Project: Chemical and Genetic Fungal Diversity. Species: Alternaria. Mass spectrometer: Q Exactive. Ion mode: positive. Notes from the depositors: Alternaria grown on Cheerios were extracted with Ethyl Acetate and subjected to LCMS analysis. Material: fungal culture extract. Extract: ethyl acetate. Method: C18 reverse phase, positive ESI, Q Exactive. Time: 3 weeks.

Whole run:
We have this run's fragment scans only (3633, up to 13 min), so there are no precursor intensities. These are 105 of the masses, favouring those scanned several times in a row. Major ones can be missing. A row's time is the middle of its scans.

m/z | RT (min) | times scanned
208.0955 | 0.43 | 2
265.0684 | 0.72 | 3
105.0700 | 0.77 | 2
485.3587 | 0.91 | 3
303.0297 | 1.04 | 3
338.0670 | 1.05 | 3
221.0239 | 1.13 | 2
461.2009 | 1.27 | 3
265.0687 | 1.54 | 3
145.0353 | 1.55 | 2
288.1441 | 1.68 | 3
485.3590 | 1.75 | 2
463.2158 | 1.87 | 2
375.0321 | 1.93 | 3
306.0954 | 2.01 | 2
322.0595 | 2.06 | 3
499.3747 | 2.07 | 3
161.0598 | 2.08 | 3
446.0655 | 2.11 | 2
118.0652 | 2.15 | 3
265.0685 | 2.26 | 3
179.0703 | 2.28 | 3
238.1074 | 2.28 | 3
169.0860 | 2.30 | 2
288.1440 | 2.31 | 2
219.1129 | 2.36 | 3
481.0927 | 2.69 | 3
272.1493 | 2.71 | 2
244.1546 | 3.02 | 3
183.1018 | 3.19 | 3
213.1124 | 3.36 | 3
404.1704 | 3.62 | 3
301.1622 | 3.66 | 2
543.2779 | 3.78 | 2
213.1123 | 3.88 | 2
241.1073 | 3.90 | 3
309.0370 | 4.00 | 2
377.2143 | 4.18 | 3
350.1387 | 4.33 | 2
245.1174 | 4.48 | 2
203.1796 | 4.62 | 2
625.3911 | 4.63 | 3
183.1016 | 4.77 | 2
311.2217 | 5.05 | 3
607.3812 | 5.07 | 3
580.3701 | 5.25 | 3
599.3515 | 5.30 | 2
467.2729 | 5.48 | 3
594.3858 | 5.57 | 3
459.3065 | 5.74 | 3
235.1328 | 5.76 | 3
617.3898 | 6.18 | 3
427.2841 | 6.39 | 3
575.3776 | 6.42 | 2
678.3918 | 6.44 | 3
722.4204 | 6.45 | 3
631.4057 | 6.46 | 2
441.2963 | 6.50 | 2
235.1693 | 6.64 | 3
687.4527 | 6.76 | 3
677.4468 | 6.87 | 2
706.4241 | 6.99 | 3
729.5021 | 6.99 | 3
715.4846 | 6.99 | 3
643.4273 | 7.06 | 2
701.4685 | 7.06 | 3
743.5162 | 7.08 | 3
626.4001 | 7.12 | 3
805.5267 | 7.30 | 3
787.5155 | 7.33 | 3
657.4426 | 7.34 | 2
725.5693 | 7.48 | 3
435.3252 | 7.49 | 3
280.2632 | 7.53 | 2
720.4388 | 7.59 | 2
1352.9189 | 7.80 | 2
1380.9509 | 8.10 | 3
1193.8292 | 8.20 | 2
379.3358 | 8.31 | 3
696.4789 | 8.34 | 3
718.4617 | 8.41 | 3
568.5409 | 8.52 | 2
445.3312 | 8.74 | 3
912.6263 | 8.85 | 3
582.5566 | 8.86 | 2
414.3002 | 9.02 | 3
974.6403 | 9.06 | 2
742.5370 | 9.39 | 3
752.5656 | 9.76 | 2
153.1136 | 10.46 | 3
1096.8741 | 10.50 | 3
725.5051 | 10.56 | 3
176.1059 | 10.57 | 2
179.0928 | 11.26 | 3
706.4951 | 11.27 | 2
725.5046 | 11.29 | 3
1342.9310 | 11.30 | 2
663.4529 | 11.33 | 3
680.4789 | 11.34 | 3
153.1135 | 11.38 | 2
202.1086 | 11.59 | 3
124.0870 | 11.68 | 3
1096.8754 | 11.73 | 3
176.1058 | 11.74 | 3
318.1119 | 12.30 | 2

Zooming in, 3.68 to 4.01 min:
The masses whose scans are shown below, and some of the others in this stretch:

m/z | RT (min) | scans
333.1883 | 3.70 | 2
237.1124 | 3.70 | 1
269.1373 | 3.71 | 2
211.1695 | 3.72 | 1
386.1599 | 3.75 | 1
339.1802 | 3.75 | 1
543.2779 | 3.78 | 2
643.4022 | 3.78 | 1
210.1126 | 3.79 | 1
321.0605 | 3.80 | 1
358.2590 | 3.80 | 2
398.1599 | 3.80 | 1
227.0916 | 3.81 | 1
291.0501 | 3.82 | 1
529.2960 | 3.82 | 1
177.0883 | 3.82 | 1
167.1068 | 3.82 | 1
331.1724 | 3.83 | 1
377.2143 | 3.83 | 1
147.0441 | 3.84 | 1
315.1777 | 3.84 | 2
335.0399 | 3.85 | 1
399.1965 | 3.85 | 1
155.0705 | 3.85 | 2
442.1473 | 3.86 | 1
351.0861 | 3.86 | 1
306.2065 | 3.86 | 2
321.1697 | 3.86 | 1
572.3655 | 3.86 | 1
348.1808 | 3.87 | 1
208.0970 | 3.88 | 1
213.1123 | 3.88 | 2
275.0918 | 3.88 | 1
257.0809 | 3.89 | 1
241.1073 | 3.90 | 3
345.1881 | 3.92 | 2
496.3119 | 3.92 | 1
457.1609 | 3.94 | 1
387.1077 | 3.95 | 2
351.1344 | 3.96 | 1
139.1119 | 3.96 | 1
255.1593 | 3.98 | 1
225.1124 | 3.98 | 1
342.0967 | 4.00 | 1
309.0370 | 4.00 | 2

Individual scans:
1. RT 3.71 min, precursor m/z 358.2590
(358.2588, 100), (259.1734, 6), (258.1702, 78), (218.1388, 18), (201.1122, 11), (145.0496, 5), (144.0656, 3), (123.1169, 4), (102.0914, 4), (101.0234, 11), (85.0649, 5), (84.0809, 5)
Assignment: Likely formula C19H35NO5 ([M+H]+, ion C19H36NO5+).
Chance of each structure for C19H35NO5 [M+H]+:
  CCCCOC(=O)CCC(=O)OCCN1C(C)(C)CC(O)CC1(C)C (in silico): 20%
  CC(C)COC(=O)CCC(=O)OCCN1C(C)(C)CC(O)CC1(C)C (in silico): 3%
  other: 77%
Peaks:
  84.0809: C5H10N+
  85.0649: C5H9O+
  101.0234: C4H5O3+
  102.0914: C5H12NO+
  123.1169: C9H15+
  144.0656: C6H10NO3+
  145.0496: C6H9O4+
  201.1122: C10H17O4+
  218.1388: C10H20NO4+
  258.1702: C13H24NO4+
  358.2588: C19H36NO5+ (precursor)

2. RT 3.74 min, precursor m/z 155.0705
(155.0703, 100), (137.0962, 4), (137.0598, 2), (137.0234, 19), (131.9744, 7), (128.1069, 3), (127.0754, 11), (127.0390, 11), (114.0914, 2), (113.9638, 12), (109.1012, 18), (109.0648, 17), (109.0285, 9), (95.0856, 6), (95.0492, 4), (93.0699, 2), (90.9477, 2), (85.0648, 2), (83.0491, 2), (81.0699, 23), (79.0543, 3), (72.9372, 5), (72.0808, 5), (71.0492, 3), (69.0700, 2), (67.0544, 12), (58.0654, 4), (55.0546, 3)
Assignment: The ion is C8H11O3+. May be an in-source fragment.
Peaks:
  55.0546: C4H7+
  67.0544: C5H7+
  69.0700: C5H9+
  71.0492: C4H7O+
  79.0543: C6H7+
  81.0699: C6H9+
  83.0491: C5H7O+
  85.0648: C5H9O+
  93.0699: C7H9+
  95.0492: C6H7O+
  109.0285: C6H5O2+
  109.0648: C7H9O+
  127.0390: C6H7O3+
  127.0754: C7H11O2+
  137.0598: C8H9O2+
  155.0703: C8H11O3+ (precursor)

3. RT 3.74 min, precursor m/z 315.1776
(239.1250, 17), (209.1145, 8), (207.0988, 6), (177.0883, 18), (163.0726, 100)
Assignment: The ion is C12H23N6O4+. Another ion of the same compound would help confirm this.
Peaks:
  163.0726: C6H7N6+
  209.1145: C8H13N6O+
  239.1250: C9H15N6O2+

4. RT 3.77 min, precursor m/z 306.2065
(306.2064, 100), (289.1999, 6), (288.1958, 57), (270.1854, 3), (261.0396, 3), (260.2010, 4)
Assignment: The ion is C18H28NO3+.
Peaks:
  260.2010: C17H26NO+
  270.1854: C18H24NO+
  288.1958: C18H26NO2+
  306.2064: C18H28NO3+ (precursor)

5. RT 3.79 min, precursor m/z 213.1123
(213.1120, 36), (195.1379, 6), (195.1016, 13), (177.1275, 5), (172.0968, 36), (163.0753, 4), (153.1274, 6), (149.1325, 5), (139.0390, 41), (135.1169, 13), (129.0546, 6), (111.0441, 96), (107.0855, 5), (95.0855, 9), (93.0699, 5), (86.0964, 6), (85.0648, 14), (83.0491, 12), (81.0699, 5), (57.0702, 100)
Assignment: The ion is C11H17O4+.
Peaks:
  57.0702: C4H9+
  81.0699: C6H9+
  83.0491: C5H7O+
  85.0648: C5H9O+
  93.0699: C7H9+
  95.0855: C7H11+
  107.0855: C8H11+
  111.0441: C6H7O2+
  129.0546: C6H9O3+
  135.1169: C10H15+
  139.0390: C7H7O3+
  163.0753: C10H11O2+
  195.1016: C11H15O3+
  213.1120: C11H17O4+ (precursor)

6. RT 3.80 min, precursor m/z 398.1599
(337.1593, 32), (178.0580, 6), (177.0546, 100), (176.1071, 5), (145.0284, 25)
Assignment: Best ion formula, uncertain: C22H24NO6+.
Peaks:
  145.0284: C9H5O2+
  176.1071: C11H14NO+
  177.0546: C10H9O3+

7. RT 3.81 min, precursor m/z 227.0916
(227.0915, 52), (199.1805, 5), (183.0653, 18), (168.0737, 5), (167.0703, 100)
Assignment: Likely formula C11H14O5 ([M+H]+, ion C11H15O5+).
Peaks:
  167.0703: C9H11O3+
  183.0653: C9H11O4+
  227.0915: C11H15O5+ (precursor)

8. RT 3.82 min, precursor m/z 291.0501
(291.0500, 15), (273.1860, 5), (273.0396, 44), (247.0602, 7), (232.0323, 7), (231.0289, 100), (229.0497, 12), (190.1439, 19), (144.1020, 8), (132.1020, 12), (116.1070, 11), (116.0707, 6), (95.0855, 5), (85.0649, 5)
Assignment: Likely formula C14H10O7 ([M+H]+, ion C14H11O7+).
Peaks:
  229.0497: C13H9O4+
  231.0289: C12H7O5+
  247.0602: C13H11O5+
  273.0396: C14H9O6+
  291.0500: C14H11O7+ (precursor)

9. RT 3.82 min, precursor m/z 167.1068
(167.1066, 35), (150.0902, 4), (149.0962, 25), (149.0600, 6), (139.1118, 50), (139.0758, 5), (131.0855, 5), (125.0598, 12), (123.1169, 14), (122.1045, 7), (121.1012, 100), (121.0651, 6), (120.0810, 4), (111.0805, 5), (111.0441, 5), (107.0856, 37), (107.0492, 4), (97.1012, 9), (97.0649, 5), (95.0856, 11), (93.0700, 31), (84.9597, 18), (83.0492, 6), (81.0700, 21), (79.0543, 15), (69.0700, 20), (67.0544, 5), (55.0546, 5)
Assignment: The ion is C10H15O2+.
Peaks:
  55.0546: C4H7+
  67.0544: C5H7+
  69.0700: C5H9+
  79.0543: C6H7+
  81.0700: C6H9+
  83.0492: C5H7O+
  93.0700: C7H9+
  95.0856: C7H11+
  97.0649: C6H9O+
  97.1012: C7H13+
  107.0492: C7H7O+
  107.0856: C8H11+
  111.0441: C6H7O2+
  111.0805: C7H11O+
  121.0651: C8H9O+
  121.1012: C9H13+
  123.1169: C9H15+
  125.0598: C7H9O2+
  131.0855: C10H11+
  139.0758: C8H11O2+
  139.1118: C9H15O+
  149.0962: C10H13O+
  167.1066: C10H15O2+ (precursor)

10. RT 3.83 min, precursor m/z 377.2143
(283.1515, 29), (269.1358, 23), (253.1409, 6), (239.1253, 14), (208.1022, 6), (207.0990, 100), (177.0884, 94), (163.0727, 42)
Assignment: C14H28N6O6, [M+H]+, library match (level 2). SMILES COCN(CO)c1nc(N(COC)COC)nc(N(COC)COC)n1.
Peaks:
  163.0727: C6H7N6+
  177.0884: C7H9N6+
  207.0990: C8H11N6O+
  269.1358: C12H19N3O4+•
  283.1515: C11H19N6O3+

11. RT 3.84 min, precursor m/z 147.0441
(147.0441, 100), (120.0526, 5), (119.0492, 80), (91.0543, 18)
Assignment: The ion is C9H7O2+.
Peaks:
  91.0543: C7H7+
  119.0492: C8H7O+
  147.0441: C9H7O2+ (precursor)

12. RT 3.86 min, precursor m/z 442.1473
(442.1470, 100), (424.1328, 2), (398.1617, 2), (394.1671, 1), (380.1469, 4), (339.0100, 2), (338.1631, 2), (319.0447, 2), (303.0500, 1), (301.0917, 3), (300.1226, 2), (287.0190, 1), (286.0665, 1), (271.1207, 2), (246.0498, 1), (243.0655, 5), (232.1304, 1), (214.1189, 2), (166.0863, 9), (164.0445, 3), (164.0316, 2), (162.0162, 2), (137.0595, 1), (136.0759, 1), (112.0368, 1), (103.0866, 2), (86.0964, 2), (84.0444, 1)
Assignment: Low-mass fragments fit 136.0759 C8H10NO+, 103.0866 C4H11N2O+, 86.0964 C5H12N+, 84.0444 C4H6NO+. Often a marker: 86.0964 (leucine or isoleucine immonium); isomers are possible. No formula scored well. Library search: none.

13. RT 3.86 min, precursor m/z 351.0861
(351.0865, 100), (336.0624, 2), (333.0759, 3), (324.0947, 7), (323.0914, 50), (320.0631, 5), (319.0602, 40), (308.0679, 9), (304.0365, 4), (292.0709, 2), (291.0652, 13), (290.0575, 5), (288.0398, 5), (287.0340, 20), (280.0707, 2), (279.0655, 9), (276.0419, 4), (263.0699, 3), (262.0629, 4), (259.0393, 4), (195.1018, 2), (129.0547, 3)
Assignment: The ion is C20H15O6+.
Peaks:
  263.0699: C17H11O3+
  279.0655: C17H11O4+
  290.0575: C18H10O4+•
  291.0652: C18H11O4+
  308.0679: C18H12O5+•
  319.0602: C19H11O5+
  323.0914: C19H15O5+
  333.0759: C20H13O5+
  351.0865: C20H15O6+ (precursor)

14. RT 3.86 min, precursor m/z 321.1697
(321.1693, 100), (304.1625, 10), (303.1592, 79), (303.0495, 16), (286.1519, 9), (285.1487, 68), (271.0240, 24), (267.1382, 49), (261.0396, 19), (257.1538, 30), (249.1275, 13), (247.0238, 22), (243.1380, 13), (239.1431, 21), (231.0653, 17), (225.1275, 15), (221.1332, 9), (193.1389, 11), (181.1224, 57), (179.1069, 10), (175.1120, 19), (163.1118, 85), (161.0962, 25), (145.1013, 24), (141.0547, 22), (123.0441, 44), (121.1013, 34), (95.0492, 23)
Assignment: Likely formula C18H24O5 ([M+H]+, ion C18H25O5+).
Chance of each structure for C18H24O5 [M+H]+:
  CC12CCC3C(CCC4(O)C(O)C(=O)C=CC34O)C1CCC2=O: 4%
  Tricycloalternarene L, CC(CCC(=O)O)C1=CCC2(C)OC3=C(CC12)C(=O)CCC3O: 3%
  Tricycloalternarene a, CC(CCC(=O)O)C1=CCC2(C)OC3=C(CC12)C(=O)C(O)CC3: 3%
  other: 90%
Peaks:
  95.0492: C6H7O+
  121.1013: C9H13+
  123.0441: C7H7O2+
  141.0547: C7H9O3+
  145.1013: C11H13+
  161.0962: C11H13O+
  163.1118: C11H15O+
  175.1120: C12H15O+
  179.1069: C11H15O2+
  181.1224: C11H17O2+
  221.1332: C17H17+
  225.1275: C16H17O+
  239.1431: C17H19O+
  243.1380: C16H19O2+
  249.1275: C18H17O+
  257.1538: C17H21O2+
  267.1382: C18H19O2+
  285.1487: C18H21O3+
  303.1592: C18H23O4+
  321.1693: C18H25O5+ (precursor)

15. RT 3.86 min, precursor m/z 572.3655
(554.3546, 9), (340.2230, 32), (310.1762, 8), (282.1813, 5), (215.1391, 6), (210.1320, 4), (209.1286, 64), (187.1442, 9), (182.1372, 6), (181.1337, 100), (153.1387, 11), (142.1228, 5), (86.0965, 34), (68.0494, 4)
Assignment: Likely formula C27H49N5O8 ([M+H]+, ion C27H50N5O8+). Likely class: Carboxylic acids and derivatives.
Peaks:
  68.0494: C4H6N+
  86.0965: C5H12N+
  142.1228: C8H16NO+
  153.1387: C9H17N2+
  181.1337: C10H17N2O+
  187.1442: C9H19N2O2+
  209.1286: C11H17N2O2+
  215.1391: C10H19N2O3+
  282.1813: C14H24N3O3+
  310.1762: C15H24N3O4+
  340.2230: C17H30N3O4+
  554.3546: C27H48N5O7+

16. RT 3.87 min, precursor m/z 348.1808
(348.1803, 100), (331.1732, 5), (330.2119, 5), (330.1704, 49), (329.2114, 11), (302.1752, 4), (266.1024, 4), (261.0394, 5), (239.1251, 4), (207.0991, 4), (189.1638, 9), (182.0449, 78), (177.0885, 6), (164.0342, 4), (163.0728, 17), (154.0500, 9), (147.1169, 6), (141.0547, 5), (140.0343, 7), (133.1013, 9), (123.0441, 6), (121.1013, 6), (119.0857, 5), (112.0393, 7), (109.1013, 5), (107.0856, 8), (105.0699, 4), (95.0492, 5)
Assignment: Likely formula C19H25NO5 ([M+H]+, ion C19H26NO5+).
Peaks:
  95.0492: C6H7O+
  105.0699: C8H9+
  107.0856: C8H11+
  109.1013: C8H13+
  112.0393: C5H6NO2+
  119.0857: C9H11+
  121.1013: C9H13+
  123.0441: C7H7O2+
  133.1013: C10H13+
  140.0343: C6H6NO3+
  141.0547: C7H9O3+
  147.1169: C11H15+
  154.0500: C7H8NO3+
  164.0342: C8H6NO3+
  182.0449: C8H8NO4+
  189.1638: C14H21+
  266.1024: C13H16NO5+
  302.1752: C18H24NO3+
  330.1704: C19H24NO4+
  348.1803: C19H26NO5+ (precursor)

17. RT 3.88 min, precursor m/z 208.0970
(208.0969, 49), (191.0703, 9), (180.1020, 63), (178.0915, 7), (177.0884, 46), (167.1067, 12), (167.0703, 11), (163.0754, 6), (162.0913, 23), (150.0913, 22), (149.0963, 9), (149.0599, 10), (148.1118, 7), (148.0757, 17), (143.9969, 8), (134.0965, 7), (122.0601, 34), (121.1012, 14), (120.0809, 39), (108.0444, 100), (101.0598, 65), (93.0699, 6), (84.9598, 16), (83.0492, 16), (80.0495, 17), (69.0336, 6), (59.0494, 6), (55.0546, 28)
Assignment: The ion is C11H14NO3+.
Chance of each structure:
  5-[2-formyl-5-(hydroxymethyl)pyrrol-1-yl]pentanoic acid, O=Cc1ccc(CO)n1CCCCC(=O)O as [M+H-H2O]+ (in silico): 6%
  CC(C)C1C(=O)OCc2ccc(C=O)n21 as [M+H]+: 6%
  CC(CC(=O)O)Cn1c(C=O)ccc1CO as [M+H-H2O]+ (in silico): 3%
  other: 85%
Peaks:
  55.0546: C4H7+
  59.0494: C3H7O+
  69.0336: C4H5O+
  80.0495: C5H6N+
  83.0492: C5H7O+
  93.0699: C7H9+
  101.0598: C5H9O2+
  108.0444: C6H6NO+
  120.0809: C8H10N+
  121.1012: C9H13+
  122.0601: C7H8NO+
  134.0965: C9H12N+
  148.0757: C9H10NO+
  149.0599: C9H9O2+
  149.0963: C10H13O+
  150.0913: C9H12NO+
  162.0913: C10H12NO+
  163.0754: C10H11O2+
  167.0703: C9H11O3+
  180.1020: C10H14NO2+
  191.0703: C11H11O3+
  208.0969: C11H14NO3+ (precursor)

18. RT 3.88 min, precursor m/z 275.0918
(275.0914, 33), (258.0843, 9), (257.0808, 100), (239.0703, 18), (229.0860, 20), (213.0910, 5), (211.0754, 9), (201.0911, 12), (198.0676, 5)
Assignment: The ion is C15H15O5+. Likely class: Benzopyrans.
Peaks:
  201.0911: C13H13O2+
  211.0754: C14H11O2+
  213.0910: C14H13O2+
  229.0860: C14H13O3+
  239.0703: C15H11O3+
  257.0808: C15H13O4+
  275.0914: C15H15O5+ (precursor)

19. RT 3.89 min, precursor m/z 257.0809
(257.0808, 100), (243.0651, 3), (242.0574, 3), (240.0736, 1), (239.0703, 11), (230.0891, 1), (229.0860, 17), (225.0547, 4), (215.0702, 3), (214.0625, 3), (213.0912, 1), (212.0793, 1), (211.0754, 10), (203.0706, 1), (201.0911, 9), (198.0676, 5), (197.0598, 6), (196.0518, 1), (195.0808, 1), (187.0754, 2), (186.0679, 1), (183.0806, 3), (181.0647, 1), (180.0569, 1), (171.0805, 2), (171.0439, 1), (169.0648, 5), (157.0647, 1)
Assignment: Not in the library, but it fragments like (R)Semivioxanthin (COc1cc(O)c2c(O)c3c(cc2c1)CC(C)OC3=O) offset by -18.0106 = -H2O. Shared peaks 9, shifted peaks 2. That gives C15H13O4+. Treat the relationship as a lead only.
Peaks:
  183.0806: C13H11O+
  187.0754: C12H11O2+
  197.0598: C13H9O2+
  198.0676: C13H10O2+•
  201.0911: C13H13O2+
  211.0754: C14H11O2+
  214.0625: C13H10O3+•
  225.0547: C14H9O3+
  229.0860: C14H13O3+
  239.0703: C15H11O3+
  242.0574: C14H10O4+•
  257.0808: C15H13O4+ (precursor)

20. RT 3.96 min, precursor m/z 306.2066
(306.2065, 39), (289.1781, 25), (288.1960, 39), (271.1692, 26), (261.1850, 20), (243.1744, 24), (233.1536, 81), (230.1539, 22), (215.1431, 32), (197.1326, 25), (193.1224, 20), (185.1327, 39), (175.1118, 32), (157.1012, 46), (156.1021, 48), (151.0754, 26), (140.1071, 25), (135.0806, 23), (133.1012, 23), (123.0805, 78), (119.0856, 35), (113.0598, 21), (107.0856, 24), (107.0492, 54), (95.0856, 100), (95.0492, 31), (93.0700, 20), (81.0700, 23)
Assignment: The ion is C18H28NO3+.
Peaks:
  81.0700: C6H9+
  93.0700: C7H9+
  95.0492: C6H7O+
  95.0856: C7H11+
  107.0492: C7H7O+
  107.0856: C8H11+
  113.0598: C6H9O2+
  119.0856: C9H11+
  123.0805: C8H11O+
  133.1012: C10H13+
  135.0806: C9H11O+
  140.1071: C8H14NO+
  151.0754: C9H11O2+
  156.1021: C8H14NO2+
  157.1012: C12H13+
  175.1118: C12H15O+
  185.1327: C14H17+
  193.1224: C12H17O2+
  197.1326: C15H17+
  215.1431: C15H19O+
  230.1539: C15H20NO+
  233.1536: C15H21O2+
  243.1744: C17H23O+
  261.1850: C17H25O2+
  271.1692: C18H23O2+
  288.1960: C18H26NO2+
  306.2065: C18H28NO3+ (precursor)

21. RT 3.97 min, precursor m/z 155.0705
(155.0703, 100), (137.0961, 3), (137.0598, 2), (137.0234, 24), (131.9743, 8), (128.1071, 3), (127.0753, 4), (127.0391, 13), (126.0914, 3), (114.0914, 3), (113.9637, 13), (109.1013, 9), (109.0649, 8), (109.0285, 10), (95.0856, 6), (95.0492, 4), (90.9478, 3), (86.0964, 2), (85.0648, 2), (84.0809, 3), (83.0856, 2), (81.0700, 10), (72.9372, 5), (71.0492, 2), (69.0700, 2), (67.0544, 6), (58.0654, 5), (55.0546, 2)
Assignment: Neutral losses: C2H4 to 127.0391, CH2O2 to 109.0649, C2H6O to 109.0285, C2H2O3 to 81.0700. Low-mass fragments fit 127.0753 C7H11O2+, 127.0391 C6H7O3+, 109.0649 C7H9O+, 109.0285 C6H5O2+, 95.0856 C7H11+, 95.0492 C6H7O+, 85.0648 C5H9O+, 83.0856 C6H11+, 81.0700 C6H9+, 71.0492 C4H7O+, 69.0700 C5H9+, 67.0544 C5H7+, 55.0546 C4H7+. No formula scored well. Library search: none.

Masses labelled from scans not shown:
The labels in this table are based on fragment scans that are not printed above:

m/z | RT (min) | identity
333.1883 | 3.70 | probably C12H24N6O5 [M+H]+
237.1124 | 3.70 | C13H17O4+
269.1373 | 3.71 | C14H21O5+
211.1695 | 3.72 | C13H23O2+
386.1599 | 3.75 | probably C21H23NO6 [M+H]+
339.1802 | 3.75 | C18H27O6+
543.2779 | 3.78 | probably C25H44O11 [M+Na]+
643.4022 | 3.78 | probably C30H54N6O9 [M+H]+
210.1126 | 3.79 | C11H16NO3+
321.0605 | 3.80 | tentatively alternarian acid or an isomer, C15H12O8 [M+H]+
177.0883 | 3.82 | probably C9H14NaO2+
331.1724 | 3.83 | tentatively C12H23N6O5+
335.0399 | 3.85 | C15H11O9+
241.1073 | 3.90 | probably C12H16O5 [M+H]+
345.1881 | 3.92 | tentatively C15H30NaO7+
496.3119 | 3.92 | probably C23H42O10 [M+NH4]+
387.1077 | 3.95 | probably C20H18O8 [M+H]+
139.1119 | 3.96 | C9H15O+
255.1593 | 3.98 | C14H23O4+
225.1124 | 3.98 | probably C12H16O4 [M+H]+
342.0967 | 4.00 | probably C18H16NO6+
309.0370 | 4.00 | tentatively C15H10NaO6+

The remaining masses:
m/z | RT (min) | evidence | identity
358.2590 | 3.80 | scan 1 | probably C19H35NO5 [M+H]+
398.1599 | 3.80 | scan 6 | tentatively C22H24NO6+
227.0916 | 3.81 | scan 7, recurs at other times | probably C11H14O5 [M+H]+ (perhaps background, or a peak's tail)
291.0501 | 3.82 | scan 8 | probably C14H10O7 [M+H]+
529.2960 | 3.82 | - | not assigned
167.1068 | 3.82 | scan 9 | C10H15O2+
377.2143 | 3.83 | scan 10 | putatively COCN(CO)c1nc(N(COC)COC)nc(N(COC)COC)n1, C14H28N6O6 [M+H]+, usually a lab contaminant
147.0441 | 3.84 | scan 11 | C9H7O2+
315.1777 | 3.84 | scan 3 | probably C12H23N6O4+
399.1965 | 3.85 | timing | probably [M+Na]+ of the molecule that gives 377.2143 (putatively COCN(CO)c1nc(N(COC)COC)nc(N(COC)COC)n1), usually a lab contaminant
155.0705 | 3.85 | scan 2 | C8H11O3+
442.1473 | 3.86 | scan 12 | not assigned
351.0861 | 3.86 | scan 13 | C20H15O6+
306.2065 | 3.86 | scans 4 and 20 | C18H28NO3+
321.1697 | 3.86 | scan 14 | probably C18H24O5 [M+H]+
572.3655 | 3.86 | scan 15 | probably C27H49N5O8 [M+H]+
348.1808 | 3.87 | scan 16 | probably C19H25NO5 [M+H]+
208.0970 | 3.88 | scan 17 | C11H14NO3+
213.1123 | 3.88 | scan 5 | C11H17O4+
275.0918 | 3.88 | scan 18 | C15H15O5+
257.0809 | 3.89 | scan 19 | C15H13O4+
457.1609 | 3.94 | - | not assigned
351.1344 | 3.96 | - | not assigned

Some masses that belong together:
- At 3.83 min, 2 masses probably come from one molecule, putatively COCN(CO)c1nc(N(COC)COC)nc(N(COC)COC)n1 (C14H28N6O6), usually a lab contaminant: 377.2143 [M+H]+ and 399.1965 [M+Na]+.